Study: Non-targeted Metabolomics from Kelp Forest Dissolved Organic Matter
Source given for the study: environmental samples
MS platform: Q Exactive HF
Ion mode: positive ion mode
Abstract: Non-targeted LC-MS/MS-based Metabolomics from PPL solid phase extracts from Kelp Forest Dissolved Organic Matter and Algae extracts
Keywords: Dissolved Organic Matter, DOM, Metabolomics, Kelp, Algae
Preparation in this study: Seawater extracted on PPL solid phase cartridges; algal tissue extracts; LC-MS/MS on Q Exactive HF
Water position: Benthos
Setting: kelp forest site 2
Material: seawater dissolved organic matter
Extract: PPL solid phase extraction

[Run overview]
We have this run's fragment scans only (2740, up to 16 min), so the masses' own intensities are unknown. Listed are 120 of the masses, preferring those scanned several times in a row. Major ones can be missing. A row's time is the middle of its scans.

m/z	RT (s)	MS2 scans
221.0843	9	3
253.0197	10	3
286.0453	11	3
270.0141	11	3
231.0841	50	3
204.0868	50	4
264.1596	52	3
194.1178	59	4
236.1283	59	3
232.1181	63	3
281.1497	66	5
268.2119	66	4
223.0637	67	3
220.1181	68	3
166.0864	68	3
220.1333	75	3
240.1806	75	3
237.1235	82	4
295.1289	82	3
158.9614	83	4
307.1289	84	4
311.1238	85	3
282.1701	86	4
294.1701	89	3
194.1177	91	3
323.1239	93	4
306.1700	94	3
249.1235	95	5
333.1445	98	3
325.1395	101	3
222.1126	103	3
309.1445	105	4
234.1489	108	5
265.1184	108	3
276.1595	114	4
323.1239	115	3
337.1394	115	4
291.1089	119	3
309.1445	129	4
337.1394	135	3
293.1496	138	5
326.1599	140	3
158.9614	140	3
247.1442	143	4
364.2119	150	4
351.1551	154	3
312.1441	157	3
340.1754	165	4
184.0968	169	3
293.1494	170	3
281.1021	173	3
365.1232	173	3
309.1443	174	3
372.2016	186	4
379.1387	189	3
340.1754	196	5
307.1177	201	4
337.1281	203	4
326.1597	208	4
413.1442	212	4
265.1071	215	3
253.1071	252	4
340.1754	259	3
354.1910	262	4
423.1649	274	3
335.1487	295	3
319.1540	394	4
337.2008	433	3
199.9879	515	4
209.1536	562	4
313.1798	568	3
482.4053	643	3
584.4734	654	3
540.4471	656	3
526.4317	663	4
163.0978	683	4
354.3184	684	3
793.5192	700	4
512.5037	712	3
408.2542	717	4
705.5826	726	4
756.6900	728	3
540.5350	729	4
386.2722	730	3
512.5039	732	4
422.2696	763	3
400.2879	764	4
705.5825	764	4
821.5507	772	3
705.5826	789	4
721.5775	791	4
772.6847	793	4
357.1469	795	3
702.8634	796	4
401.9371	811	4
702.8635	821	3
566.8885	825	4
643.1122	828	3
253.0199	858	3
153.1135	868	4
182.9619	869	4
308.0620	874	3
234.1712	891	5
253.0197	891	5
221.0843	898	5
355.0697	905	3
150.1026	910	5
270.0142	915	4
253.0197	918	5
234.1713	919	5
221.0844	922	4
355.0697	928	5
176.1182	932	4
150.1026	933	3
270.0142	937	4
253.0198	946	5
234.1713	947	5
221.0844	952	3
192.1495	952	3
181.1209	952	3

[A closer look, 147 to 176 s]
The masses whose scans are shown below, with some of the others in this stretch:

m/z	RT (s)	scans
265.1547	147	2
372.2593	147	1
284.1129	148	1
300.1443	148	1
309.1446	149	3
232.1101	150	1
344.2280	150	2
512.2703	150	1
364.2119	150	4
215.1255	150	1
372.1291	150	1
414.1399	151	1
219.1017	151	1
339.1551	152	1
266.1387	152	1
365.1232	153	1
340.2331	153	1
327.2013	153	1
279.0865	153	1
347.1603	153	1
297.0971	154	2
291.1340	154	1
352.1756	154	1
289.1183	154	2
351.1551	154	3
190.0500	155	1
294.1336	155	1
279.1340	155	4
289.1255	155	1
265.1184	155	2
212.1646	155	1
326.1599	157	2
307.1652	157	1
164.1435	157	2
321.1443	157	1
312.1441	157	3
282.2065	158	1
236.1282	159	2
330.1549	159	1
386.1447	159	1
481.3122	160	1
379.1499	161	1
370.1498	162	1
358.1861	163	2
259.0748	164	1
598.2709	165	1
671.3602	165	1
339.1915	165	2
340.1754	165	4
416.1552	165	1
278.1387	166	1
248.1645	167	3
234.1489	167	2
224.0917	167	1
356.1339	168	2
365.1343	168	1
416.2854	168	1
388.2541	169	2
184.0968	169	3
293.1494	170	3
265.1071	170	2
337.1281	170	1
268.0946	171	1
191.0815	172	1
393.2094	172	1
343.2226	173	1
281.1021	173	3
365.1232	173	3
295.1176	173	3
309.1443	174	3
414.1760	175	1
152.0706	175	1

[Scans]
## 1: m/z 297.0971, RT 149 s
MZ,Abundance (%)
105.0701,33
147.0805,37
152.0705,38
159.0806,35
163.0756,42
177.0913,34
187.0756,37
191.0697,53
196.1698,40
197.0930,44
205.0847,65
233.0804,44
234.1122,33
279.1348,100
Fragments with one fitting formula: 152.0705 C8H10NO2+, 147.0805 C10H11O+, 105.0701 C8H9+.

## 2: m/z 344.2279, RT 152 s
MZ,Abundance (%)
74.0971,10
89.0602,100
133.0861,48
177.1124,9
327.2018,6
Best structure, with high confidence: heptaethylene glycol, OCCOCCOCCOCCOCCOCCOCCO (C14H30O8, [M+NH4]+). Likely class: Organooxygen compounds.
Candidates for C14H30O8 [M+NH4]+, with the chance of each:
  0.95 heptaethylene glycol, OCCOCCOCCOCCOCCOCCOCCO
  0.05 none of these
Fragment ions:
  89.0602 C4H9O2+
  133.0861 C6H13O3+
  177.1124 C8H17O4+
  327.2018 C14H31O8+ (NH3 lost)

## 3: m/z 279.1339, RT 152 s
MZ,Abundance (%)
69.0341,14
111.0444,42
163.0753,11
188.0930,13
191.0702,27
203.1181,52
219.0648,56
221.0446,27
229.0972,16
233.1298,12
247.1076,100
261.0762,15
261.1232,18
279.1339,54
Tentative composition C14H19N2O4+.
Fragment ions:
  69.0341 C4H5O+
  111.0444 C6H7O2+ (C8H12N2O2 lost)
  163.0753 C10H11O2+ (C4H8N2O2 lost)
  188.0930 C8H14NO4+ (C6H5N lost)
  191.0702 C11H11O3+ (C3H8N2O lost)
  203.1181 C12H15N2O+ (C2H4O3 lost)
  219.0648 C12H11O4+ (C2H8N2 lost)
  229.0972 C13H13N2O2+
  233.1298 C13H17N2O2+ (CH2O2 lost)
  247.1076 C13H15N2O3+ (CH4O lost)
  261.1232 C14H17N2O3+ (H2O lost)
  279.1339 precursor

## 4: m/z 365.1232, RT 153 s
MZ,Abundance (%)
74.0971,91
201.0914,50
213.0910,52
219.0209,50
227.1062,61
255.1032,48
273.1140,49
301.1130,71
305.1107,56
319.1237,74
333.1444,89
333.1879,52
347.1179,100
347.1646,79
The ion is C18H21O8+.

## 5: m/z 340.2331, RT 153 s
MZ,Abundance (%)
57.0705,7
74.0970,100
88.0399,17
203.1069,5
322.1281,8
Fragments with one fitting formula: 88.0399 C3H6NO2+, 74.0970 C4H12N+. Candidate ion formulas, none certain: C15H34NO7+, score 0.37.

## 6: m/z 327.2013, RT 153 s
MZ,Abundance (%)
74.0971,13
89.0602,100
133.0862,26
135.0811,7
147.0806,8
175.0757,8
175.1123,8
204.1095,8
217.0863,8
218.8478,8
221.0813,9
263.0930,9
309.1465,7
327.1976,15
Comes out with scan 2, and the two masses fit one molecule, C14H30O8, as [M+NH4]+ there and [M+H]+ here. Tentatively heptaethylene glycol, OCCOCCOCCOCCOCCOCCOCCO (C14H30O8, [M+H]+). Likely class: Organooxygen compounds.
Candidates for C14H30O8 [M+H]+, with the chance of each:
  0.62 heptaethylene glycol, OCCOCCOCCOCCOCCOCCOCCO
  0.04 CCOC(O)COCCOCCOCCOCCOCCO
  0.34 none of these
Fragment ions:
  89.0602 C4H9O2+
  133.0862 C6H13O3+ (C8H18O5 lost)
  135.0811 C9H11O+
  147.0806 C10H11O+
  175.0757 C11H11O2+
  175.1123 C12H15O+

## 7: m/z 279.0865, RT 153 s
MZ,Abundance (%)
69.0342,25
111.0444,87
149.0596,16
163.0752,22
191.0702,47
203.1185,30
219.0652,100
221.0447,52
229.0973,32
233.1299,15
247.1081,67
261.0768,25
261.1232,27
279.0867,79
Precursor loses H2O to 261.0768, C2H4O2 to 219.0652. Fragments with one fitting formula: 111.0444 C6H7O2+, 69.0342 C4H5O+.

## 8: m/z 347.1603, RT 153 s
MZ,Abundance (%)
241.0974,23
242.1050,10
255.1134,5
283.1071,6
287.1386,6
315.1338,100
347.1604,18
[M+H]+ of C18H22N2O5; a weak lead is COc1cc(-c2nc3c(n2O)C(=O)CC(C)(C)C3)cc(OC)c1OC or something close to it.
Fragment ions:
  241.0974 C14H13N2O2+ (C4H10O3 lost)
  255.1134 C15H15N2O2+ (C3H8O3 lost)
  315.1338 C17H19N2O4+ (CH4O lost)
  347.1604 precursor

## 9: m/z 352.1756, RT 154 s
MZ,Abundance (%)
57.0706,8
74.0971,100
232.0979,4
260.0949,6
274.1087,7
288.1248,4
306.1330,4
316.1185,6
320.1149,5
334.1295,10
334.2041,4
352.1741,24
Tentative composition C18H26NO6+. This scan alone may not settle the call.
Candidates for C18H25NO6 [M+H]+, with the chance of each:
  0.08 Retrorsine, CC=C1CC(C)C(O)(CO)C(=O)OCC2=CCN3CCC(OC1=O)C23
  0.06 Anacrotine, CC=C1CC(C)C(C)(O)C(=O)OCC2=CCN3CC(O)C(OC1=O)C23
  0.03 Senecionine N-oxide, CC=C1CC(C)C(C)(O)C(=O)OCC2=CC[N+]3([O-])CCC(OC1=O)C23
  0.03 CCCN1c2cc(OC)c(OC)cc2C(O)=C(CC(=O)OCC)C1O
  0.80 none of these
Fragment ions:
  57.0706 C4H9+
  74.0971 C4H12N+
  232.0979 C13H14NO3+ (C5H12O3 lost)
  274.1087 C15H16NO4+
  352.1741 precursor

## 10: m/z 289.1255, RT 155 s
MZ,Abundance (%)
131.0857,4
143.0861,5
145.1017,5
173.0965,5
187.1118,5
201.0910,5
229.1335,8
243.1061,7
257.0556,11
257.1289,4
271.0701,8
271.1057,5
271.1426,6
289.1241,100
Probably not a sample metabolite as such: calcium adduct ion, CaC11H25N2O2S+.

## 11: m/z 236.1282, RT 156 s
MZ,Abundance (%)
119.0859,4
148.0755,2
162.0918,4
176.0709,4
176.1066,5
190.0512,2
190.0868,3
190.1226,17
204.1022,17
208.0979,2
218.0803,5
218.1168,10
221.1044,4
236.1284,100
C13H18NO3+; most likely C13H17NO3 as [M+H]+. No structure assigned.
Fragment ions:
  119.0859 C9H11+ (C4H7NO3 lost)
  148.0755 C9H10NO+ (C4H8O2 lost)
  162.0918 C10H12NO+ (C3H6O2 lost)
  176.0709 C10H10NO2+ (C3H8O lost)
  176.1066 C11H14NO+ (C2H4O2 lost)
  190.0868 C11H12NO2+ (C2H6O lost)
  190.1226 C12H16NO+ (CH2O2 lost)
  204.1022 C12H14NO2+ (CH4O lost)
  208.0979 C11H14NO3+ (C2H4 lost)
  221.1044 C12H15NO3+•
  236.1284 precursor

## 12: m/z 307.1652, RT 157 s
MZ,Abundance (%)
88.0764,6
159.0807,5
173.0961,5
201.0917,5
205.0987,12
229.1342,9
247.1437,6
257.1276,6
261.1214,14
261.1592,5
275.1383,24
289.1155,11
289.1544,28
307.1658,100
Tentative composition C16H23N2O4+.

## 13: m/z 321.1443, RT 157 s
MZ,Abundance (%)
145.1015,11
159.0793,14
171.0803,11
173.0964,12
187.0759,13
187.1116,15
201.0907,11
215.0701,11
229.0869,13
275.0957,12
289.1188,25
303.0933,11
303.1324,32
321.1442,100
C16H21N2O5+; most likely C16H20N2O5 as [M+H]+. No structure assigned.
Candidates for C16H20N2O5 [M+H]+, with the chance of each:
  0.09 CC1CCC2C(OC(=O)C23CCN=N3)C(C)(O)C12C=CC(=O)O2
  0.07 COCCNC(=O)c1onc(-c2ccc(OC)cc2)c1C(C)O
  0.06 CC1CCC2C(OC(=O)C23CCN=N3)C2(C)OC(=O)C=CC12O
  0.78 none of these
Fragment ions:
  145.1015 C11H13+ (C5H8N2O5 lost)
  171.0803 C12H11O+ (C4H10N2O4 lost)
  173.0964 C12H13O+ (C4H8N2O4 lost)
  187.0759 C12H11O2+ (C4H10N2O3 lost)
  187.1116 C13H15O+ (C3H6N2O4 lost)
  201.0907 C13H13O2+ (C3H8N2O3 lost)
  215.0701 C13H11O3+ (C3H10N2O2 lost)
  229.0869 C14H13O3+ (C2H8N2O2 lost)
  289.1188 C15H17N2O4+ (CH4O lost)
  321.1442 precursor

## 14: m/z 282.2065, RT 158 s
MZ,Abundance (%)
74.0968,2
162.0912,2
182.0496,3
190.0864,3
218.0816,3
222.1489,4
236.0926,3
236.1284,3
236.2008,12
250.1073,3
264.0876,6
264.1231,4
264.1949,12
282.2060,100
The ion is C16H28NO3+.

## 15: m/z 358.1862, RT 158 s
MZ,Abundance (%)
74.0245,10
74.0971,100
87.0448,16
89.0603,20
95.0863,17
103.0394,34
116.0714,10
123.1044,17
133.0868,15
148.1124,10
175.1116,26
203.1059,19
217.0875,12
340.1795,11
Tentative composition C17H28NO7+.
Fragment ions:
  74.0245 C2H4NO2+
  74.0971 C4H12N+
  87.0448 C4H7O2+
  89.0603 C4H9O2+
  95.0863 C7H11+
  103.0394 C4H7O3+
  116.0714 C5H10NO2+
  133.0868 C6H13O3+
  148.1124 C10H14N+
  175.1116 C12H15O+ (C5H13NO6 lost)

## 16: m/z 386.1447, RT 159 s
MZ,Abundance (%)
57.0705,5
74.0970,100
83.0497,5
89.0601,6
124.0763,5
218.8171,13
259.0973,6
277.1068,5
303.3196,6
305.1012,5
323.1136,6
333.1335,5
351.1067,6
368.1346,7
Tentative composition C17H24NO9+.
Fragment ions:
  57.0705 C4H9+
  83.0497 C5H7O+
  89.0601 C4H9O2+
  259.0973 C15H15O4+
  277.1068 C15H17O5+ (C2H7NO4 lost)
  323.1136 C16H19O7+ (CH5NO2 lost)
  368.1346 C17H22NO8+ (H2O lost)

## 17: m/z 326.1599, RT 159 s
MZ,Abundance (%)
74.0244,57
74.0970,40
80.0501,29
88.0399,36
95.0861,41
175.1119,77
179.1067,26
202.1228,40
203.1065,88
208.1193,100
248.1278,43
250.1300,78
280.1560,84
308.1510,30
C16H24NO6+; most likely C16H23NO6 as [M+H]+. No structure assigned.
Fragment ions:
  74.0244 C2H4NO2+
  74.0970 C4H12N+
  80.0501 C5H6N+
  88.0399 C3H6NO2+
  95.0861 C7H11+
  175.1119 C12H15O+ (C4H9NO5 lost)
  179.1067 C11H15O2+ (C5H9NO4 lost)
  202.1228 C13H16NO+ (C3H8O5 lost)
  203.1065 C13H15O2+ (C3H9NO4 lost)
  208.1193 C8H18NO5+ (C8H6O lost)
  248.1278 C14H18NO3+ (C2H6O3 lost)
  250.1300 C10H20NO6+ (C6H4 lost)
  308.1510 C16H22NO5+ (H2O lost)

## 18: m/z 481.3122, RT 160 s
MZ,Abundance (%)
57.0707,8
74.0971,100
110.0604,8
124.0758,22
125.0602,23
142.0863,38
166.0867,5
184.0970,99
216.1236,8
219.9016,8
Candidate ion formulas, none certain: C22H45N2O9+, score 0.56. Under C22H45N2O9+: fragments: 216.1236 C10H18NO4+, 184.0970 C9H14NO3+, 166.0867 C9H12NO2+, 142.0863 C7H12NO2+, 125.0602 C7H9O2+, 124.0758 C7H10NO+, 110.0604 C6H8NO+, 74.0971 C4H12N+, 57.0707 C4H9+.

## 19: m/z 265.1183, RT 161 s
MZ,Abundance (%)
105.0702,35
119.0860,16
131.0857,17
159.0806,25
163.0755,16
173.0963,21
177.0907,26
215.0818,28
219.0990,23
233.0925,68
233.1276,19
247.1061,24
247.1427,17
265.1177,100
The ion is C13H17N2O4+.
Fragment ions:
  105.0702 C8H9+ (C5H8N2O4 lost)
  119.0860 C9H11+ (C4H6N2O4 lost)
  131.0857 C10H11+ (C3H6N2O4 lost)
  159.0806 C11H11O+ (C2H6N2O3 lost)
  163.0755 C10H11O2+ (C3H6N2O2 lost)
  173.0963 C12H13O+ (CH4N2O3 lost)
  177.0907 C11H13O2+ (C2H4N2O2 lost)
  215.0818 C12H11N2O2+
  233.0925 C12H13N2O3+ (CH4O lost)
  265.1177 precursor

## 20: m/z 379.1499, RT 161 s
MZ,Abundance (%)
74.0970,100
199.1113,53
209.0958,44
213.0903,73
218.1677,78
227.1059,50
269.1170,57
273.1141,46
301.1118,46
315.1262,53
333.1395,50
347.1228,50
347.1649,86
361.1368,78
Tentative composition C18H23N2O7+. The call may need more than this one scan.
Fragment ions:
  74.0970 C4H12N+
  199.1113 C14H15O+ (C4H8N2O6 lost)
  209.0958 C15H13O+ (C3H10N2O6 lost)
  218.1677 C15H22O+•
  269.1170 C17H17O3+ (CH6N2O4 lost)

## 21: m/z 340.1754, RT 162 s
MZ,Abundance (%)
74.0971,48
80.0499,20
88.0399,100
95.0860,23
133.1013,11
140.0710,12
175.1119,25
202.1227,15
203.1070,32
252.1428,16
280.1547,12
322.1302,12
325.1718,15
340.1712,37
The ion is C17H26NO6+.
Fragment ions:
  74.0971 C4H12N+
  80.0499 C5H6N+
  88.0399 C3H6NO2+
  95.0860 C7H11+
  133.1013 C10H13+
  140.0710 C7H10NO2+
  175.1119 C12H15O+ (C5H11NO5 lost)
  202.1227 C13H16NO+ (C4H10O5 lost)
  203.1070 C13H15O2+ (C4H11NO4 lost)
  280.1547 C15H22NO4+ (C2H4O2 lost)

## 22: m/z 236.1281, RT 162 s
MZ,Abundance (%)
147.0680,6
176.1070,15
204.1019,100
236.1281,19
The ion is C13H18NO3+.
Fragment ions:
  176.1070 C11H14NO+ (C2H4O2 lost)
  204.1019 C12H14NO2+ (CH4O lost)
  236.1281 precursor

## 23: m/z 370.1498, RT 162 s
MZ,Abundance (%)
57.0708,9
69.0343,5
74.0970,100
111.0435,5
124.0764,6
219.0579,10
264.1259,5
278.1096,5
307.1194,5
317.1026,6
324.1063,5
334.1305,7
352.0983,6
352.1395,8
Tentative composition C17H24NO8+.
Fragment ions:
  57.0708 C4H9+
  69.0343 C4H5O+
  74.0970 C4H12N+
  111.0435 C6H7O2+
  124.0764 C7H10NO+
  317.1026 C17H17O6+ (2 H2O + NH3 lost)
  352.1395 C17H22NO7+ (H2O lost)

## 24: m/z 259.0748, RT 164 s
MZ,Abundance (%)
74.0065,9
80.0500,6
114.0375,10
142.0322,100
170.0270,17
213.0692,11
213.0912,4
C10H15N2O4S+; most likely C10H14N2O4S as [M+H]+. No structure assigned. Likely class: Carboxylic acids and derivatives.
Fragment ions:
  74.0065 C2H4NS+ (C8H11NO4 lost)
  80.0500 C5H6N+ (C5H9NO4S lost)
  114.0375 C5H8NS+ (C5H7NO4 lost)
  142.0322 C6H8NOS+ (C4H7NO3 lost)
  170.0270 C7H8NO2S+ (C3H7NO2 lost)
  213.0692 C9H13N2O2S+ (CH2O2 lost)

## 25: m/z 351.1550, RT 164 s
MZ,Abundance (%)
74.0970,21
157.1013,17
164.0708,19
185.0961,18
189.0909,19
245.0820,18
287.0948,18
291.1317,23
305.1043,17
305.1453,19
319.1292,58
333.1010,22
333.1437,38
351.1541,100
Tentative composition C17H23N2O6+. This scan alone may not settle the call.
Fragment ions:
  74.0970 C4H12N+
  157.1013 C12H13+ (C5H10N2O6 lost)
  164.0708 C9H10NO2+ (C8H13NO4 lost)
  185.0961 C13H13O+ (C4H10N2O5 lost)
  189.0909 C12H13O2+ (C5H10N2O4 lost)
  245.0820 C14H13O4+ (C3H10N2O2 lost)
  319.1292 C16H19N2O5+ (CH4O lost)
  351.1541 precursor

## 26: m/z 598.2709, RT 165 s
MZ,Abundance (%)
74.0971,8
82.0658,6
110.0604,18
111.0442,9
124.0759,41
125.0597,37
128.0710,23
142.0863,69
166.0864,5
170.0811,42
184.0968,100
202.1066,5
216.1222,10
Tentative composition C25H44NO15+.
Fragment ions:
  74.0971 C4H12N+
  82.0658 C5H8N+
  110.0604 C6H8NO+
  111.0442 C6H7O2+
  124.0759 C7H10NO+
  125.0597 C7H9O2+
  128.0710 C6H10NO2+
  142.0863 C7H12NO2+
  166.0864 C9H12NO2+
  170.0811 C8H12NO3+
  184.0968 C9H14NO3+

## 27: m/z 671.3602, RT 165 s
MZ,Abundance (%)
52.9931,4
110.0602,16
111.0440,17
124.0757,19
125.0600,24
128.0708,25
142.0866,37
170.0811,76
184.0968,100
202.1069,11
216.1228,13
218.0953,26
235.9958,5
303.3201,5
Fragments with one fitting formula: 170.0811 C8H12NO3+, 142.0866 C7H12NO2+, 128.0708 C6H10NO2+, 125.0600 C7H9O2+, 124.0757 C7H10NO+, 111.0440 C6H7O2+, 110.0602 C6H8NO+.

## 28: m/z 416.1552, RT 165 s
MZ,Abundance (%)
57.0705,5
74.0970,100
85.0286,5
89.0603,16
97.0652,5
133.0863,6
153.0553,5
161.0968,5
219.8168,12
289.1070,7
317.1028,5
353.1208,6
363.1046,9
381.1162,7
Tentative composition C18H26NO10+. This scan alone may not settle the call.
Fragment ions:
  57.0705 C4H9+
  85.0286 C4H5O2+
  89.0603 C4H9O2+
  97.0652 C6H9O+
  133.0863 C6H13O3+
  153.0553 C8H9O3+
  161.0968 C11H13O+
  289.1070 C16H17O5+
  317.1028 C17H17O6+

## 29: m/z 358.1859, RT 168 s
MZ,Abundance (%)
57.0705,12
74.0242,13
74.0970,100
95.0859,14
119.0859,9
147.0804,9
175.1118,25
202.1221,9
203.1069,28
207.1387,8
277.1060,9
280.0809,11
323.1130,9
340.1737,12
Tentative composition C17H28NO7+.
Fragment ions:
  57.0705 C4H9+
  74.0242 C2H4NO2+
  74.0970 C4H12N+
  95.0859 C7H11+
  119.0859 C9H11+
  147.0804 C10H11O+
  175.1118 C12H15O+ (C5H13NO6 lost)
  207.1387 C13H19O2+ (C4H9NO5 lost)

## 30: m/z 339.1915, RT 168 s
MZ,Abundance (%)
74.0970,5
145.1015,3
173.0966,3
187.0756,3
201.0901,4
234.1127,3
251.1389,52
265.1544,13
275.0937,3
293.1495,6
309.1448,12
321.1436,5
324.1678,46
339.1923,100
Tentative composition C17H27N2O5+. This scan alone may not settle the call.
Fragment ions:
  74.0970 C4H12N+
  145.1015 C11H13+ (C6H14N2O5 lost)
  173.0966 C12H13O+ (C5H14N2O4 lost)
  234.1127 C13H16NO3+ (C4H11NO2 lost)
  251.1389 C13H19N2O3+ (C4H8O2 lost)
  265.1544 C14H21N2O3+ (C3H6O2 lost)
  293.1495 C15H21N2O4+ (C2H6O lost)
  309.1448 C15H21N2O5+ (C2H6 lost)
  324.1678 C16H24N2O5+•
  339.1923 precursor

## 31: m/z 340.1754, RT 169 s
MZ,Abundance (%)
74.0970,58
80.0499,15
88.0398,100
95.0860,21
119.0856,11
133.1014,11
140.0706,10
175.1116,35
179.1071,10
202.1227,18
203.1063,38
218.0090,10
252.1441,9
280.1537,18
The ion is C17H26NO6+.
Fragment ions:
  74.0970 C4H12N+
  80.0499 C5H6N+
  88.0398 C3H6NO2+
  95.0860 C7H11+
  119.0856 C9H11+
  133.1014 C10H13+
  140.0706 C7H10NO2+
  175.1116 C12H15O+ (C5H11NO5 lost)
  179.1071 C11H15O2+ (C6H11NO4 lost)
  202.1227 C13H16NO+ (C4H10O5 lost)
  203.1063 C13H15O2+ (C4H11NO4 lost)
  252.1441 C10H22NO6+ (C7H4 lost)

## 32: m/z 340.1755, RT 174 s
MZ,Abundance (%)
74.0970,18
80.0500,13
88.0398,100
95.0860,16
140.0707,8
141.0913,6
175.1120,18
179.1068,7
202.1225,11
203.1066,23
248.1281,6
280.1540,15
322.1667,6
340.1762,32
C17H26NO6+; most likely C17H25NO6 as [M+H]+. No structure assigned.
Fragment ions:
  74.0970 C4H12N+
  80.0500 C5H6N+
  88.0398 C3H6NO2+
  95.0860 C7H11+
  140.0707 C7H10NO2+
  141.0913 C8H13O2+ (C9H13NO4 lost)
  175.1120 C12H15O+ (C5H11NO5 lost)
  179.1068 C11H15O2+ (C6H11NO4 lost)
  202.1225 C13H16NO+ (C4H10O5 lost)
  203.1066 C13H15O2+ (C4H11NO4 lost)
  248.1281 C14H18NO3+ (C3H8O3 lost)
  322.1667 C17H24NO5+ (H2O lost)
  340.1762 precursor

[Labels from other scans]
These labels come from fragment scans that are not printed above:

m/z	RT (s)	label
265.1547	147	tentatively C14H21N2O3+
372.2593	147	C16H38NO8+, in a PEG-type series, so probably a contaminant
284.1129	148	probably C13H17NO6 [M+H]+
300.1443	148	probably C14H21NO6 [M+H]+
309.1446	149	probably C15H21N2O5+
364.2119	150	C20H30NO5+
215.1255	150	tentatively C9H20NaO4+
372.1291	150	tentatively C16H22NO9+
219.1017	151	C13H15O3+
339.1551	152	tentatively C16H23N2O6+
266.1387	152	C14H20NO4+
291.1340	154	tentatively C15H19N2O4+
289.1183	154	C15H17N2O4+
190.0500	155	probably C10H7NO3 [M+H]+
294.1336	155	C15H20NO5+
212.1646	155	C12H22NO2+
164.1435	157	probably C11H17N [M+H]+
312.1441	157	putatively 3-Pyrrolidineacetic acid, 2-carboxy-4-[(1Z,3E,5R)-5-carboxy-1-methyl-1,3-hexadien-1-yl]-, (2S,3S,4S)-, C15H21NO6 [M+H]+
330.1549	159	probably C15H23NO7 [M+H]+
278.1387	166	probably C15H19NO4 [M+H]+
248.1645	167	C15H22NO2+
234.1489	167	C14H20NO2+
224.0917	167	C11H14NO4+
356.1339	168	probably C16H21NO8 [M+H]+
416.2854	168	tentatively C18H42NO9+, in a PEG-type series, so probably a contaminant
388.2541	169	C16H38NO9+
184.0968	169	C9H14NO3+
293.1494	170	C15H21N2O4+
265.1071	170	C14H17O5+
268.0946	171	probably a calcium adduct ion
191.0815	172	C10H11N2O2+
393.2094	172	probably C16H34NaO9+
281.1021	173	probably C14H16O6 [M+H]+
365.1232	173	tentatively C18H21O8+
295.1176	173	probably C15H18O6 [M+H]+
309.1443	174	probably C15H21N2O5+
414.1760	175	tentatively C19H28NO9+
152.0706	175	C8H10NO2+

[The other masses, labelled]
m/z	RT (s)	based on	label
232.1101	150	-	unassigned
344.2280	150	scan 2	heptaethylene glycol, C14H30O8 [M+NH4]+, usually a lab contaminant
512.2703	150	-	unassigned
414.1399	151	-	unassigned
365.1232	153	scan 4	probably C18H21O8+
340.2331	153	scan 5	unassigned
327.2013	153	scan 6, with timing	probably [M+H]+ of the molecule that gives 344.2280 (heptaethylene glycol), usually a lab contaminant
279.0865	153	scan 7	unassigned
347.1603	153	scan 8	tentatively COc1cc(-c2nc3c(n2O)C(=O)CC(C)(C)C3)cc(OC)c1OC or an isomer, C18H22N2O5 [M+H]+
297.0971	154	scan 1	unassigned
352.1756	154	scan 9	tentatively C18H26NO6+
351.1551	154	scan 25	tentatively C17H23N2O6+
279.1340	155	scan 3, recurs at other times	tentatively C14H19N2O4+ (perhaps background, or a peak's tail)
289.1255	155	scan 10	probably a calcium adduct ion
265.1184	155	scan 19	C13H17N2O4+
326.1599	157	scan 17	probably C16H23NO6 [M+H]+
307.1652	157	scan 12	tentatively C16H23N2O4+
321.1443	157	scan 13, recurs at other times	probably C16H20N2O5 [M+H]+ (perhaps background, or a peak's tail)
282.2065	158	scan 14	probably C16H28NO3+
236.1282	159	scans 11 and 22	probably C13H17NO3 [M+H]+
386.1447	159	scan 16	tentatively C17H24NO9+
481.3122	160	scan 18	unassigned
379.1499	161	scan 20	tentatively C18H23N2O7+
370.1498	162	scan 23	tentatively C17H24NO8+
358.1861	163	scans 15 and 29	tentatively C17H28NO7+
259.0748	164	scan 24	probably C10H14N2O4S [M+H]+
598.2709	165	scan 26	tentatively C25H44NO15+
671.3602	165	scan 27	unassigned
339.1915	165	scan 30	tentatively C17H27N2O5+
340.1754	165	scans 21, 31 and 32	probably C17H25NO6 [M+H]+
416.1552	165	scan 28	tentatively C18H26NO10+
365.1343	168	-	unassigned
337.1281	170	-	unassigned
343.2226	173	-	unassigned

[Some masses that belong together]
- At 150 s, 2 masses probably come from one molecule, heptaethylene glycol (C14H30O8), usually a lab contaminant: 344.2280 [M+NH4]+ and 327.2013 [M+H]+.